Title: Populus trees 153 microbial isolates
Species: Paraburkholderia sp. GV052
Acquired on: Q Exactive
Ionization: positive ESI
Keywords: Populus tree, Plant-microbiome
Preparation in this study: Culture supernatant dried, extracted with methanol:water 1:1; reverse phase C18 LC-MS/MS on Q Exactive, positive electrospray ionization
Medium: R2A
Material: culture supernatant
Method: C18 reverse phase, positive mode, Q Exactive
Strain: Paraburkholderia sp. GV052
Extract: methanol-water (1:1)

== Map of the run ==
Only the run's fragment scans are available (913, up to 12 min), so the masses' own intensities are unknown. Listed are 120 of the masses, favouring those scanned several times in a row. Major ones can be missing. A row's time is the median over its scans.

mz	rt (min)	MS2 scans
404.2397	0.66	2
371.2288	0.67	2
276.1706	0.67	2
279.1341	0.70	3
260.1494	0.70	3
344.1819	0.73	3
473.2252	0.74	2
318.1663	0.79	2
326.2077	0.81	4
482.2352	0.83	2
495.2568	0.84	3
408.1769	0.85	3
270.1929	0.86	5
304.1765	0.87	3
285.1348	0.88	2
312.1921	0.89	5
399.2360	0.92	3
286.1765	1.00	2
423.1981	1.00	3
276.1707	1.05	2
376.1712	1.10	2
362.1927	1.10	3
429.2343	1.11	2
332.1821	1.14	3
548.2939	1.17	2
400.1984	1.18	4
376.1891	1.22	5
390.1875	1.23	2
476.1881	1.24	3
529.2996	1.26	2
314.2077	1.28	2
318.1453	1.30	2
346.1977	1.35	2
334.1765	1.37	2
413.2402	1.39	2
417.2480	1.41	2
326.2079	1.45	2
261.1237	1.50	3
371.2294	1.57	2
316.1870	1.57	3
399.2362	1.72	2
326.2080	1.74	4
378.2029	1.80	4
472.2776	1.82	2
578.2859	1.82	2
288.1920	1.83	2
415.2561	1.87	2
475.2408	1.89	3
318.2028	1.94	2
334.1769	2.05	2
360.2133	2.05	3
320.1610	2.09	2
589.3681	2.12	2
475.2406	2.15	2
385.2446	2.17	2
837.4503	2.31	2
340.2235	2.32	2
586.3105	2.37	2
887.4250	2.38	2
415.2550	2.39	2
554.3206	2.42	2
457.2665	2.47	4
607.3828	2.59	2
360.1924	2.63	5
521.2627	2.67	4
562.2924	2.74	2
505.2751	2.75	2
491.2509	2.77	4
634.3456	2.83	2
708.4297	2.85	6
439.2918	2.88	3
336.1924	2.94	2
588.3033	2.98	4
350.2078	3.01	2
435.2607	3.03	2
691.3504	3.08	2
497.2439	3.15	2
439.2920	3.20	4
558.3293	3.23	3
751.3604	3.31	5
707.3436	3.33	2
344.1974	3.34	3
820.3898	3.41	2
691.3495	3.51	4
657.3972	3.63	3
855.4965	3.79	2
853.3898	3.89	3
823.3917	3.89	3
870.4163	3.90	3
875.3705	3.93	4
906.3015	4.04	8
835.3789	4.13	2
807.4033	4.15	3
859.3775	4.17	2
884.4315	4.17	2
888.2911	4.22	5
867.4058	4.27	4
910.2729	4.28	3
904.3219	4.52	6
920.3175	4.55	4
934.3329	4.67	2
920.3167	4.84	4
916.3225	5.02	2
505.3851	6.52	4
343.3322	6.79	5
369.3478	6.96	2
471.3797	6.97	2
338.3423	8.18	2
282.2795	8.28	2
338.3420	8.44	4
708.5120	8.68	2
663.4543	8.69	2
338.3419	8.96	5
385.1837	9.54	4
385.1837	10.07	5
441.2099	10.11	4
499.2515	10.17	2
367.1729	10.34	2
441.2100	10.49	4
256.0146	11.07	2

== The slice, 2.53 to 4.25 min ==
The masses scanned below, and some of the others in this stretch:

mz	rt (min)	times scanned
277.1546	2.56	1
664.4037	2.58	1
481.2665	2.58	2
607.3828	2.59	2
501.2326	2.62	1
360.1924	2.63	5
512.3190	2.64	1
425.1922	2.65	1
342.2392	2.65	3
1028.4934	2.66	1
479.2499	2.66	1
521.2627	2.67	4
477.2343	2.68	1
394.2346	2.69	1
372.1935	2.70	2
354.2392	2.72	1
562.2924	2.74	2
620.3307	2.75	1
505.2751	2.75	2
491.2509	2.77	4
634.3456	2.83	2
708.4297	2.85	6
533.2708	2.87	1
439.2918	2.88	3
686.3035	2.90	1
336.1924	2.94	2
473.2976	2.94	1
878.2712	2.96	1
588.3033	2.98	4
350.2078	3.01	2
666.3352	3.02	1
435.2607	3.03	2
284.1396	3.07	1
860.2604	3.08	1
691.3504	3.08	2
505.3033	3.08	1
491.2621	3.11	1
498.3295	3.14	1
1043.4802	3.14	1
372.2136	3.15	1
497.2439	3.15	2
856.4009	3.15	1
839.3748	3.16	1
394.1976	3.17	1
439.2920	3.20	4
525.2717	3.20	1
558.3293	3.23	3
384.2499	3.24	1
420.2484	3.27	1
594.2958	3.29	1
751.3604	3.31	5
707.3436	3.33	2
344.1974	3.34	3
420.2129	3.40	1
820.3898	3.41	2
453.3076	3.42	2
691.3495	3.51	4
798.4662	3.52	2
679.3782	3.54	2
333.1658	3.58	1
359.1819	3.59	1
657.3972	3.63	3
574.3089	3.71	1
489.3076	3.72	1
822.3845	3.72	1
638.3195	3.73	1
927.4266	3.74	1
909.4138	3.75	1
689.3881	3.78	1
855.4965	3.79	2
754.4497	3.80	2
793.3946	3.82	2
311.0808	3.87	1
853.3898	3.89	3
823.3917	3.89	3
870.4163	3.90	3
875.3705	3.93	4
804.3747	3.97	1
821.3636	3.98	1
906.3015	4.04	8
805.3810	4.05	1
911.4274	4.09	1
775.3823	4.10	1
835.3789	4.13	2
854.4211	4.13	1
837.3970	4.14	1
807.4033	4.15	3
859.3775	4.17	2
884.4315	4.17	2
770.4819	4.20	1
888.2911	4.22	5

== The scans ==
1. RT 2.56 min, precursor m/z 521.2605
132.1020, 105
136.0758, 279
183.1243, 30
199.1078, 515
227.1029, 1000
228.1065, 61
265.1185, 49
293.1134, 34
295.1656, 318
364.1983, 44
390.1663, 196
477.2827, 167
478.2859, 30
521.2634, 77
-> C25H37N4O8+; most likely C25H36N4O8 as [M+H]+. No structure assigned. Likely class: Polypeptides.
Peak assignments: 132.1020: C6H14NO2+; 136.0758: C8H10NO+; 199.1078: C9H15N2O3+; 227.1029: C10H15N2O4+; 265.1185: C13H17N2O4+; 295.1656: C15H23N2O4+; 364.1983: C16H30NO8+; 390.1663: C19H24N3O6+; 521.2634: precursor

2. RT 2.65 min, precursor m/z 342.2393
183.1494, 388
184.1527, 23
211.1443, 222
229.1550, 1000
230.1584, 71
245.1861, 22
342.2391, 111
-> [M+H]+ of C17H31N3O4: diprotin A, CCC(C)C(N)C(=O)N1CCCC1C(=O)NC(C(=O)O)C(C)CC, or an isomer much like it. Likely class: Carboxylic acids and derivatives.
Structure candidates for C17H31N3O4 [M+H]+, most likely first: diprotin A, CCC(C)C(N)C(=O)N1CCCC1C(=O)NC(C(=O)O)C(C)CC, p=0.20; Leu-Pro-Ile, CCC(C)C(NC(=O)C1CCCN1C(=O)C(N)CC(C)C)C(=O)O, p=0.07; Ile-Pro-Leu, CCC(C)C(N)C(=O)N1CCCC1C(=O)NC(CC(C)C)C(=O)O, p=0.06; Leu-Pro-Leu, CC(C)CC(N)C(=O)N1CCCC1C(=O)NC(CC(C)C)C(=O)O, p=0.05; none of these, p=0.62
Peak assignments: 183.1494: C10H19N2O+; 211.1443: C11H19N2O2+; 229.1550: C11H21N2O3+; 342.2391: precursor

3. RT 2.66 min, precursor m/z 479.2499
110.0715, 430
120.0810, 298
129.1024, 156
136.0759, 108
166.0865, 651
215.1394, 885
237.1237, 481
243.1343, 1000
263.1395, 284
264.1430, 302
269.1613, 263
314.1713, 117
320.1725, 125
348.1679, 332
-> C23H35N4O7+; most likely C23H34N4O7 as [M+H]+. No structure assigned.
Peak assignments: 110.0715: C5H8N3+; 136.0759: C8H10NO+; 166.0865: C9H12NO2+; 215.1394: C10H19N2O3+; 237.1237: C12H17N2O3+; 243.1343: C11H19N2O4+; 263.1395: C14H19N2O3+; 269.1613: C12H21N4O3+; 314.1713: C14H24N3O5+; 320.1725: C17H24N2O4+•; 348.1679: C18H24N2O5+•

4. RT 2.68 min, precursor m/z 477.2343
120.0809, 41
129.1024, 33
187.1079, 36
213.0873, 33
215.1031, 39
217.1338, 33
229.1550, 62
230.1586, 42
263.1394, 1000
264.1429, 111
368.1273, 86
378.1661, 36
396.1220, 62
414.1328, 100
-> C23H33N4O7+; most likely C23H32N4O7 as [M+H]+. No structure assigned.
Structure candidates for C23H32N4O7 [M+H]+, most likely first: CC(C)C(N)C(=O)NC(CC(=O)O)C(=O)N1CCCC1C(=O)NC(Cc1ccccc1)C(=O)O (in silico), p=0.07; CC(C)(C)OC(=O)NCC(=O)NCC(=O)N1CCCC1C(=O)NC(Cc1ccccc1)C(=O)O, p=0.03; none of these, p=0.90
Peak assignments: 229.1550: C11H21N2O3+; 263.1394: C14H19N2O3+

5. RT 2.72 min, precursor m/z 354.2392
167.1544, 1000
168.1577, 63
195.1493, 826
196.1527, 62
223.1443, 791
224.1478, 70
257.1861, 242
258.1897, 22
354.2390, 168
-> C18H32N3O4+; most likely C18H31N3O4 as [M+H]+. No structure assigned. Likely class: Carboxylic acids and derivatives.
Peak assignments: 167.1544: C10H19N2+; 195.1493: C11H19N2O+; 223.1443: C12H19N2O2+; 257.1861: C13H25N2O3+ (loss of C5H7NO); 354.2390: precursor

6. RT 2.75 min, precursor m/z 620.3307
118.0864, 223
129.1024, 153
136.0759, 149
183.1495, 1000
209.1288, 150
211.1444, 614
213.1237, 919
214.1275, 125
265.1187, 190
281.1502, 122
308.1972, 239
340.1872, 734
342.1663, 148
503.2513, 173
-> C30H46N5O9+; most likely C30H45N5O9 as [M+H]+. No structure assigned.
Peak assignments: 118.0864: C5H12NO2+; 136.0759: C8H10NO+; 183.1495: C10H19N2O+; 209.1288: C11H17N2O2+; 211.1444: C11H19N2O2+; 213.1237: C10H17N2O3+; 265.1187: C13H17N2O4+; 281.1502: C14H21N2O4+; 308.1972: C16H26N3O3+; 340.1872: C16H26N3O5+; 342.1663: C15H24N3O6+; 503.2513: C25H35N4O7+

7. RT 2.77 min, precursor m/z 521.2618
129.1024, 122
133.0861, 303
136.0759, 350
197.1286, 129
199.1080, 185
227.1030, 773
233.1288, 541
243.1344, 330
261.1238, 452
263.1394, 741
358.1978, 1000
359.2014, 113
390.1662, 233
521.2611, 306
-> C25H37N4O8+; most likely C25H36N4O8 as [M+H]+. No structure assigned.
Peak assignments: 133.0861: C6H13O3+; 136.0759: C8H10NO+; 197.1286: C10H17N2O2+; 199.1080: C9H15N2O3+; 227.1030: C10H15N2O4+; 233.1288: C13H17N2O2+; 243.1344: C11H19N2O4+; 261.1238: C14H17N2O3+; 263.1394: C14H19N2O3+; 358.1978: C16H28N3O6+; 390.1662: C19H24N3O6+; 521.2611: precursor

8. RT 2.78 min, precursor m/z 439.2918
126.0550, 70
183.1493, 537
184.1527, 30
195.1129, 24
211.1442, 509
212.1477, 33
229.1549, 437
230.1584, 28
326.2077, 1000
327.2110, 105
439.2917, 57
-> C22H39N4O5+; most likely C22H38N4O5 as [M+H]+. No structure assigned. Likely class: Polypeptides.
Structure candidates for C22H38N4O5 [M+H]+, most likely first: CC(C)CC(N)C(=O)N1CCCC1C(=O)N1CCCC1C(=O)NC(CC(C)C)C(=O)O, p=0.09; CCC(C)C(N)C(=O)N1CCCC1C(=O)N1CCCC1C(=O)NC(CC(C)C)C(=O)O (in silico), p=0.07; CCC(C)C(NC(=O)C1CCCN1C(=O)C1CCCN1C(=O)C(N)CC(C)C)C(=O)O (in silico), p=0.04; CCC(C)C(N)C(=O)N1CCCC1C(=O)N1CCCC1C(=O)NC(C(=O)O)C(C)CC (in silico), p=0.04; none of these, p=0.76
Peak assignments: 126.0550: C6H8NO2+; 183.1493: C10H19N2O+; 211.1442: C11H19N2O2+; 229.1549: C11H21N2O3+; 326.2077: C16H28N3O4+; 439.2917: precursor

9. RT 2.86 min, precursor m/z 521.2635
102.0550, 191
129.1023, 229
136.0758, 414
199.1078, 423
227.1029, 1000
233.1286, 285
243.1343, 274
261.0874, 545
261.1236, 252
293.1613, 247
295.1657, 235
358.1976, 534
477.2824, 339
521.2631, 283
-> C25H37N4O8+; most likely C25H36N4O8 as [M+H]+. No structure assigned.
Peak assignments: 102.0550: C4H8NO2+; 136.0758: C8H10NO+; 199.1078: C9H15N2O3+; 227.1029: C10H15N2O4+; 233.1286: C13H17N2O2+; 243.1343: C11H19N2O4+; 261.0874: C13H13N2O4+; 261.1236: C14H17N2O3+; 293.1613: C14H21N4O3+; 295.1657: C15H23N2O4+; 358.1976: C16H28N3O6+; 521.2631: precursor

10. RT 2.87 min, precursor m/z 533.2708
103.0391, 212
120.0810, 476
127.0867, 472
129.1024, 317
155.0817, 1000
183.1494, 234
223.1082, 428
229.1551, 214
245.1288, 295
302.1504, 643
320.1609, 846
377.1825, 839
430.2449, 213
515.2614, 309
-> C25H37N6O7+; most likely C25H36N6O7 as [M+H]+. No structure assigned. Likely class: Polypeptides.
Peak assignments: 103.0391: C4H7O3+; 127.0867: C6H11N2O+; 155.0817: C7H11N2O2+; 183.1494: C10H19N2O+; 223.1082: C11H15N2O3+; 229.1551: C11H21N2O3+; 245.1288: C14H17N2O2+; 302.1504: C16H20N3O3+; 320.1609: C16H22N3O4+; 377.1825: C18H25N4O5+; 430.2449: C22H32N5O4+; 515.2614: C25H35N6O6+ (loss of H2O)

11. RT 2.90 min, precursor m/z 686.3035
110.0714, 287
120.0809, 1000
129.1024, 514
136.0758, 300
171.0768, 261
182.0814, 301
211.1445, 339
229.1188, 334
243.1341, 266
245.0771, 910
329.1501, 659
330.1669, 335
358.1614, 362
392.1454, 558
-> C33H44N5O11+; most likely C33H43N5O11 as [M+H]+. No structure assigned.
Peak assignments: 110.0714: C5H8N3+; 136.0758: C8H10NO+; 171.0768: C7H11N2O3+; 182.0814: C9H12NO3+; 211.1445: C11H19N2O2+; 229.1188: C10H17N2O4+; 243.1341: C11H19N2O4+; 245.0771: C9H13N2O6+; 329.1501: C18H21N2O4+; 330.1669: C14H24N3O6+; 358.1614: C15H24N3O7+; 392.1454: C18H22N3O7+

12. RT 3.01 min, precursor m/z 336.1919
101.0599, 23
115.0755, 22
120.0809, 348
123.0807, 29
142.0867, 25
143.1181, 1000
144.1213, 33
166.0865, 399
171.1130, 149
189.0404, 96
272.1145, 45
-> C17H26N3O4+; most likely C17H25N3O4 as [M+H]+. No structure assigned.
Structure candidates for C17H25N3O4 [M+H]+, most likely first: Gly-Leu-Phe, CC(C)CC(NC(=O)CN)C(=O)NC(Cc1ccccc1)C(=O)O, p=0.16; Leu-Gly-Phe, CC(C)CC(N)C(=O)NCC(=O)NC(Cc1ccccc1)C(=O)O, p=0.05; Val-Ala-Phe, CC(NC(=O)C(N)C(C)C)C(=O)NC(Cc1ccccc1)C(=O)O, p=0.04; none of these, p=0.75
Peak assignments: 143.1181: C7H15N2O+; 166.0865: C9H12NO2+; 171.1130: C8H15N2O2+

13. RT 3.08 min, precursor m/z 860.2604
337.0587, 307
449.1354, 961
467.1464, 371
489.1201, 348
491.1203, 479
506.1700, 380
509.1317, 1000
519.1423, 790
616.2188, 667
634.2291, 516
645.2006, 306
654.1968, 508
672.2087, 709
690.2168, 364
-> No formula scored well. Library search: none.

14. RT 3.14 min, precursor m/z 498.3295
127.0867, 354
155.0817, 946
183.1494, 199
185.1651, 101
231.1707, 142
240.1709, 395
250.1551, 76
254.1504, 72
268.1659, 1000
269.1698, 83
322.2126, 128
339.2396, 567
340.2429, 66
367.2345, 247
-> C24H44N5O6+; most likely C24H43N5O6 as [M+H]+. No structure assigned. Likely class: Polypeptides.
Peak assignments: 127.0867: C6H11N2O+; 155.0817: C7H11N2O2+; 183.1494: C10H19N2O+; 185.1651: C10H21N2O+; 231.1707: C11H23N2O3+; 240.1709: C12H22N3O2+; 250.1551: C13H20N3O2+; 254.1504: C12H20N3O3+; 268.1659: C13H22N3O3+; 322.2126: C17H28N3O3+; 339.2396: C17H31N4O3+; 367.2345: C18H31N4O4+

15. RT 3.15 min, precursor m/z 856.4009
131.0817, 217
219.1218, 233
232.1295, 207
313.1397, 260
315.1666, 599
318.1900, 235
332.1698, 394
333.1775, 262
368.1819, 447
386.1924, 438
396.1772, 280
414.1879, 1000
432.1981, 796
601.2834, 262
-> Best ion formula, uncertain: C34H59N9NaO15+. This ion alone may not settle the call.
Peak assignments: 131.0817: C5H11N2O2+; 219.1218: C9H16N4NaO+; 232.1295: C9H18N3O4+

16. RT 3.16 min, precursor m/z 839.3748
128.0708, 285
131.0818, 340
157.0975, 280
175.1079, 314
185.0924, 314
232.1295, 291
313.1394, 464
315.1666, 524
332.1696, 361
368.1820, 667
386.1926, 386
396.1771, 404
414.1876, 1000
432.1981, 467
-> Small ions: 157.0975 C7H13N2O2+, 131.0818 C5H11N2O2+, 128.0708 C6H10NO2+. No formula scored well. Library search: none.

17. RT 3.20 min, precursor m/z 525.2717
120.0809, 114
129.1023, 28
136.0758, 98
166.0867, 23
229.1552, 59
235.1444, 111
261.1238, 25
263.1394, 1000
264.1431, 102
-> Ion formula C28H37N4O6+; adduct and structure open. Likely class: Carboxylic acids and derivatives.
Peak assignments: 136.0758: C8H10NO+; 229.1552: C11H21N2O3+; 235.1444: C13H19N2O2+; 263.1394: C14H19N2O3+

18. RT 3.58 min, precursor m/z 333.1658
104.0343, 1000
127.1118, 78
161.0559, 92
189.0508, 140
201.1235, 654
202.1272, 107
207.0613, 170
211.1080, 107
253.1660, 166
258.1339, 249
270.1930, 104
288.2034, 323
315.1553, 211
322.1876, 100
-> Best ion formula, uncertain: C14H25N2O7+.
Peak assignments: 104.0343: C3H6NO3+; 127.1118: C8H15O+; 161.0559: C5H9N2O4+; 189.0508: C6H9N2O5+; 201.1235: C9H17N2O3+; 207.0613: C6H11N2O6+; 211.1080: C10H15N2O3+; 258.1339: C12H20NO5+ (loss of C2H5NO2); 315.1553: C14H23N2O6+ (loss of H2O)

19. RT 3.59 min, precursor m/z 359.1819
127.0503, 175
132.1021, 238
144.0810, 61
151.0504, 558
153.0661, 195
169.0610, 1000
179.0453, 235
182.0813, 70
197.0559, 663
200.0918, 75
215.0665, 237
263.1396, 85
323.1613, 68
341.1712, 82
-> C16H27N2O7+; most likely C16H26N2O7 as [M+H]+. No structure assigned.
Peak assignments: 127.0503: C5H7N2O2+; 132.1021: C6H14NO2+; 144.0810: C10H10N+; 151.0504: C7H7N2O2+; 153.0661: C7H9N2O2+; 169.0610: C7H9N2O3+; 179.0453: C8H7N2O3+; 182.0813: C9H12NO3+; 197.0559: C8H9N2O4+; 200.0918: C9H14NO4+; 215.0665: C8H11N2O5+; 263.1396: C14H19N2O3+; 323.1613: C16H23N2O5+ (loss of 2 H2O); 341.1712: C16H25N2O6+ (loss of H2O)

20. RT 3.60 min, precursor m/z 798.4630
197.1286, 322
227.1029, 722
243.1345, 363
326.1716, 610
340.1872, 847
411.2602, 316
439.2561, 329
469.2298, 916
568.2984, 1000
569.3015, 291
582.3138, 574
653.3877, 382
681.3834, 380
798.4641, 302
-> No formula scored well. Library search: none.

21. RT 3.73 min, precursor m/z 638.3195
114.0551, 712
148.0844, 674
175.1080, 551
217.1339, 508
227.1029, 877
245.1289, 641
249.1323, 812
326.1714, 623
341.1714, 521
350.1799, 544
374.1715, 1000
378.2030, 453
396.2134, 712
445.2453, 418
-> C33H44N5O8+; most likely C33H43N5O8 as [M+H]+. No structure assigned. A better scan would help confirm this.
Structure candidates for C33H43N5O8 [M+H]+, most likely first: CC(C)C(NC(=O)C(CCC(=O)O)NC(=O)C1CCCN1C(=O)C(N)Cc1ccccc1)C(=O)NC(Cc1ccccc1)C(=O)O (in silico), p=0.14; none of these, p=0.86
Peak assignments: 114.0551: C5H8NO2+; 175.1080: C7H15N2O3+; 217.1339: C13H17N2O+; 227.1029: C10H15N2O4+; 245.1289: C14H17N2O2+; 326.1714: C15H24N3O5+; 341.1714: C16H25N2O6+; 374.1715: C19H24N3O5+; 378.2030: C19H28N3O5+; 396.2134: C19H30N3O6+; 445.2453: C23H33N4O5+

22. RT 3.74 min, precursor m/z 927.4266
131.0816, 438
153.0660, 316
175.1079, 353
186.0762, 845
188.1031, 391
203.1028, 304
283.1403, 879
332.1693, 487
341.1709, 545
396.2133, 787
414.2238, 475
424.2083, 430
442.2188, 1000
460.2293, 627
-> Small ions: 153.0660 C7H9N2O2+, 131.0816 C5H11N2O2+. No formula scored well. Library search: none.

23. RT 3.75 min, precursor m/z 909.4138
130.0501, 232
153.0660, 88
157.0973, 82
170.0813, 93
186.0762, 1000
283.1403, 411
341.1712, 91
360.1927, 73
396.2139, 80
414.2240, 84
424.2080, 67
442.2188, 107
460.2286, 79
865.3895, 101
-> Small ions: 170.0813 C8H12NO3+, 157.0973 C7H13N2O2+, 153.0660 C7H9N2O2+, 130.0501 C5H8NO3+. No formula scored well. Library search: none.

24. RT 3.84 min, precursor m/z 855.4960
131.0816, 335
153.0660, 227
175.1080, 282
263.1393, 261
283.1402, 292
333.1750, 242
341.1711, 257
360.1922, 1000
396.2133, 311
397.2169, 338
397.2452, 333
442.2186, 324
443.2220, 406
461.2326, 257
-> C43H67N8O10+; most likely C43H66N8O10 as [M+H]+. No structure assigned.
Peak assignments: 131.0816: C5H11N2O2+; 153.0660: C7H9N2O2+; 175.1080: C7H15N2O3+; 263.1393: C14H19N2O3+; 333.1750: C11H23N7O5+•; 341.1711: C16H25N2O6+

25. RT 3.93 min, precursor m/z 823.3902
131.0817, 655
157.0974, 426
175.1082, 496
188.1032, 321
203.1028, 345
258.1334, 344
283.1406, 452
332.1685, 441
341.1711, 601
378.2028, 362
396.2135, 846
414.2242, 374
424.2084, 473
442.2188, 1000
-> Small ions: 157.0974 C7H13N2O2+, 131.0817 C5H11N2O2+. No formula scored well. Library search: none.

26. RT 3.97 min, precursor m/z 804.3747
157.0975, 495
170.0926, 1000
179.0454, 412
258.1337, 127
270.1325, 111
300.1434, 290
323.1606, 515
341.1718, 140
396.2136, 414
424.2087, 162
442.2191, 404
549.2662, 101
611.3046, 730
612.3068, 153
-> Small ions: 170.0926 C7H12N3O2+, 157.0975 C7H13N2O2+. No formula scored well. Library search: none.

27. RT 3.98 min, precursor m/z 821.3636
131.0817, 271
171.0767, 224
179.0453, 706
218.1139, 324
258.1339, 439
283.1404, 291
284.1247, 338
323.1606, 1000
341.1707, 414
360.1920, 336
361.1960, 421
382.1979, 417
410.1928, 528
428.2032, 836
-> Small ions: 171.0767 C7H11N2O3+, 131.0817 C5H11N2O2+. No formula scored well. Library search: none.

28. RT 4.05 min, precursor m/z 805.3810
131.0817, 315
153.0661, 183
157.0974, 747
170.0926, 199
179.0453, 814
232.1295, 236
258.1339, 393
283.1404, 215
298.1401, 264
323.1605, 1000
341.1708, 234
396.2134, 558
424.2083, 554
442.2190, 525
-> Small ions: 170.0926 C7H12N3O2+, 157.0974 C7H13N2O2+, 153.0661 C7H9N2O2+, 131.0817 C5H11N2O2+. No formula scored well. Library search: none.

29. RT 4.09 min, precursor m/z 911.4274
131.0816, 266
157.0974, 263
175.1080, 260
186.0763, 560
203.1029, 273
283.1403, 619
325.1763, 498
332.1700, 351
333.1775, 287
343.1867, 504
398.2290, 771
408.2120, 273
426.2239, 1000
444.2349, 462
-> Small ions: 157.0974 C7H13N2O2+, 131.0816 C5H11N2O2+. No formula scored well. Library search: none.

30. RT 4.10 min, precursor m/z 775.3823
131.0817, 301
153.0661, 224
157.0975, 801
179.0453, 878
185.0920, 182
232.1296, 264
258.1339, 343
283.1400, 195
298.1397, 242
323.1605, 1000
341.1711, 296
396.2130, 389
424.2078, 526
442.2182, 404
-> Small ions: 157.0975 C7H13N2O2+, 153.0661 C7H9N2O2+, 131.0817 C5H11N2O2+. No formula scored well. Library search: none.

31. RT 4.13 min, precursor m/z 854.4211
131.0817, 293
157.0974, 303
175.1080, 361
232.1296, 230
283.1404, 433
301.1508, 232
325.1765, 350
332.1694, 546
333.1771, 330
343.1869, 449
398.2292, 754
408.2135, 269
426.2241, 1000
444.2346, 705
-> Small ions: 157.0974 C7H13N2O2+, 131.0817 C5H11N2O2+. No formula scored well. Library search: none.

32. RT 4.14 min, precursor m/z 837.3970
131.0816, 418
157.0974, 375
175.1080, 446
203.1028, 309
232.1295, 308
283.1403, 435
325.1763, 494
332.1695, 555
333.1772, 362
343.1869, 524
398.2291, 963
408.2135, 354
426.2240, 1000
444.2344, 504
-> Small ions: 157.0974 C7H13N2O2+, 131.0816 C5H11N2O2+. No formula scored well. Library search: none.

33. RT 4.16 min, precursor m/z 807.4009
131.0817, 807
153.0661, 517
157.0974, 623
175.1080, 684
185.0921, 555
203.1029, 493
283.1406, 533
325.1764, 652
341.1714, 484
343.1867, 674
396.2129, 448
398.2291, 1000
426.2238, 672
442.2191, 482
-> Small ions: 157.0974 C7H13N2O2+, 153.0661 C7H9N2O2+, 131.0817 C5H11N2O2+. No formula scored well. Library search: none.

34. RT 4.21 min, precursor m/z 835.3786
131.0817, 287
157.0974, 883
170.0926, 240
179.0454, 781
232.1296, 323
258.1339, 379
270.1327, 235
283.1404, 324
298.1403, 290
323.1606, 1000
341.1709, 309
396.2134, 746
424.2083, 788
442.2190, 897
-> Small ions: 170.0926 C7H12N3O2+, 157.0974 C7H13N2O2+, 131.0817 C5H11N2O2+. No formula scored well. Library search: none.

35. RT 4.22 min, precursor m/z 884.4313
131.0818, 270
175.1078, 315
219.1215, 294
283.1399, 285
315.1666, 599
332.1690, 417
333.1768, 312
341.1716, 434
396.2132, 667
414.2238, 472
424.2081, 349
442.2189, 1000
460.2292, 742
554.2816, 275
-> Small ions: 131.0818 C5H11N2O2+. No formula scored well. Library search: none.

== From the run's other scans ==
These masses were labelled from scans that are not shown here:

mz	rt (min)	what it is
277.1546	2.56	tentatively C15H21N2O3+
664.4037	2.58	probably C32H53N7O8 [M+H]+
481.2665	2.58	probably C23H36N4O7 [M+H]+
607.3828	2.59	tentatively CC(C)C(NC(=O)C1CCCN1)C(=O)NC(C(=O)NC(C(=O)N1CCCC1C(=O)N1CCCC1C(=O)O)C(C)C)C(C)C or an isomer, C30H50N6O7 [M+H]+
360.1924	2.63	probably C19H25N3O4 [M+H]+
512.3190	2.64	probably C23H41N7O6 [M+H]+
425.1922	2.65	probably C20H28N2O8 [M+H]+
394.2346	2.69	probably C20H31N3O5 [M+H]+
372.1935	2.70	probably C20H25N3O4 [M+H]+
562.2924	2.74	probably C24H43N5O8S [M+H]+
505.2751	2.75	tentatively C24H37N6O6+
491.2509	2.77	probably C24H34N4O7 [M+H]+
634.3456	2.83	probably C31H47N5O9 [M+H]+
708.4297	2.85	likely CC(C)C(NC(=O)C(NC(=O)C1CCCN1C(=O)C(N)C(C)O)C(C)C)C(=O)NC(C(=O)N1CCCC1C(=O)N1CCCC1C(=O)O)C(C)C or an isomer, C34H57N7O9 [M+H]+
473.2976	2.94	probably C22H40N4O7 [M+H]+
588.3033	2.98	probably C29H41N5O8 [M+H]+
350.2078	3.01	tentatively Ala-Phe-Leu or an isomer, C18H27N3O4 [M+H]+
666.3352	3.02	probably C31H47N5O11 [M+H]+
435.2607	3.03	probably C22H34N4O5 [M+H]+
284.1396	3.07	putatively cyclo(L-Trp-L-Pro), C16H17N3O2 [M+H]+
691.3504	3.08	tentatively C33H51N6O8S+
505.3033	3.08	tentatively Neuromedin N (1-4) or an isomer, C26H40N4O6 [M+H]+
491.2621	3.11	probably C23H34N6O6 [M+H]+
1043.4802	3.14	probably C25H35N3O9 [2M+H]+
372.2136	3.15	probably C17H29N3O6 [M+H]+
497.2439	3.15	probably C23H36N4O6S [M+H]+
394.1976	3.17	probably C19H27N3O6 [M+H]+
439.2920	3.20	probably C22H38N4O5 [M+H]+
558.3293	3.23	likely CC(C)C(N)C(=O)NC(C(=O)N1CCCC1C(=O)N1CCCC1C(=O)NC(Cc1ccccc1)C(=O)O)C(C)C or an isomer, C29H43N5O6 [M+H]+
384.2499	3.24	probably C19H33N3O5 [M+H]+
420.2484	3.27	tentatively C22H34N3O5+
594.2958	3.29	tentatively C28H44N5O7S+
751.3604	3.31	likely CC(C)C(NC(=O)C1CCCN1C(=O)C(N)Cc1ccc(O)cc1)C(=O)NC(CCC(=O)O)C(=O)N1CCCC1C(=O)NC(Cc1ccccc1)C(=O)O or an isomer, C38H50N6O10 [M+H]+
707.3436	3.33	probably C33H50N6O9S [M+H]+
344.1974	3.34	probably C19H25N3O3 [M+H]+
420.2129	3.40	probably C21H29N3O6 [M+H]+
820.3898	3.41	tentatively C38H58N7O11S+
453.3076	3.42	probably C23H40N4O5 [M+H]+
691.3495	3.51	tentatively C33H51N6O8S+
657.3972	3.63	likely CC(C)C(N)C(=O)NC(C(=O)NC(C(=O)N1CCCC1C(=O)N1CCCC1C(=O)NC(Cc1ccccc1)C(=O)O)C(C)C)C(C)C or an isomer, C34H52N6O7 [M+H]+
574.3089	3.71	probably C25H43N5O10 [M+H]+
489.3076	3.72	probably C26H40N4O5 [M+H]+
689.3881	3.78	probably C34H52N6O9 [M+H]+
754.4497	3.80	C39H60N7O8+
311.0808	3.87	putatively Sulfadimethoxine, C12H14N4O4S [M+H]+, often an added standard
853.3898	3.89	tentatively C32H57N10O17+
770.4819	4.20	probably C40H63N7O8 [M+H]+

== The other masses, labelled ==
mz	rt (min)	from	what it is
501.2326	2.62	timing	probably [M+Na]+ of the molecule that gives 479.2499 (C23H34N4O7)
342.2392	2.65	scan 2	diprotin A or an isomer, C17H31N3O4 [M+H]+
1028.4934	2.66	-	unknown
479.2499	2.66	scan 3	probably C23H34N4O7 [M+H]+
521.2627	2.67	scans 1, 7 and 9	probably C25H36N4O8 [M+H]+
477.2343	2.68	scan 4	probably C23H32N4O7 [M+H]+
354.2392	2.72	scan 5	probably C18H31N3O4 [M+H]+
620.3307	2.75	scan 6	probably C30H45N5O9 [M+H]+
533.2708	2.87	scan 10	probably C25H36N6O7 [M+H]+
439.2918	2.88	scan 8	probably C22H38N4O5 [M+H]+
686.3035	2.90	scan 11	probably C33H43N5O11 [M+H]+
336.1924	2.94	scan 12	probably C17H25N3O4 [M+H]+
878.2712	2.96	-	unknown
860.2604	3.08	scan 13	unknown
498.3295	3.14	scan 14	probably C24H43N5O6 [M+H]+
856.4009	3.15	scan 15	tentatively C34H59N9NaO15+
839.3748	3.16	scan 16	unknown
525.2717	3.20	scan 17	C28H37N4O6+
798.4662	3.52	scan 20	unknown
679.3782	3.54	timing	probably [M+Na]+ of the molecule that gives 657.3972 (C34H52N6O7)
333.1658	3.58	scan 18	tentatively C14H25N2O7+
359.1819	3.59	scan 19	probably C16H26N2O7 [M+H]+
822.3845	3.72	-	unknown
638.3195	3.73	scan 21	probably C33H43N5O8 [M+H]+
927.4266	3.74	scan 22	unknown
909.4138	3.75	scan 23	unknown
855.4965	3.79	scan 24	probably C43H66N8O10 [M+H]+
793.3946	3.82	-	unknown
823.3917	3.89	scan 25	unknown
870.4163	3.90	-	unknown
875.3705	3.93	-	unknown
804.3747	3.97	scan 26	unknown
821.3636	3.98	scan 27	unknown
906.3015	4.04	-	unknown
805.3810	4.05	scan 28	unknown
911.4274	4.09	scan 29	unknown
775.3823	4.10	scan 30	unknown
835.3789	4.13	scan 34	unknown
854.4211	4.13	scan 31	unknown
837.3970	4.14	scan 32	unknown
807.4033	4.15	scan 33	unknown
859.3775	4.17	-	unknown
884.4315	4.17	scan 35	unknown
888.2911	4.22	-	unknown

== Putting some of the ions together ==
- At 2.66 min, 2 masses probably come from one molecule, C23H34N4O7: 479.2499 [M+H]+ and 501.2326 [M+Na]+.
- At 3.63 min, 2 masses probably come from one molecule, likely CC(C)C(N)C(=O)NC(C(=O)NC(C(=O)N1CCCC1C(=O)N1CCCC1C(=O)NC(Cc1ccccc1)C(=O)O)C(C)C)C(C)C or an isomer (C34H52N6O7): 657.3972 [M+H]+ and 679.3782 [M+Na]+.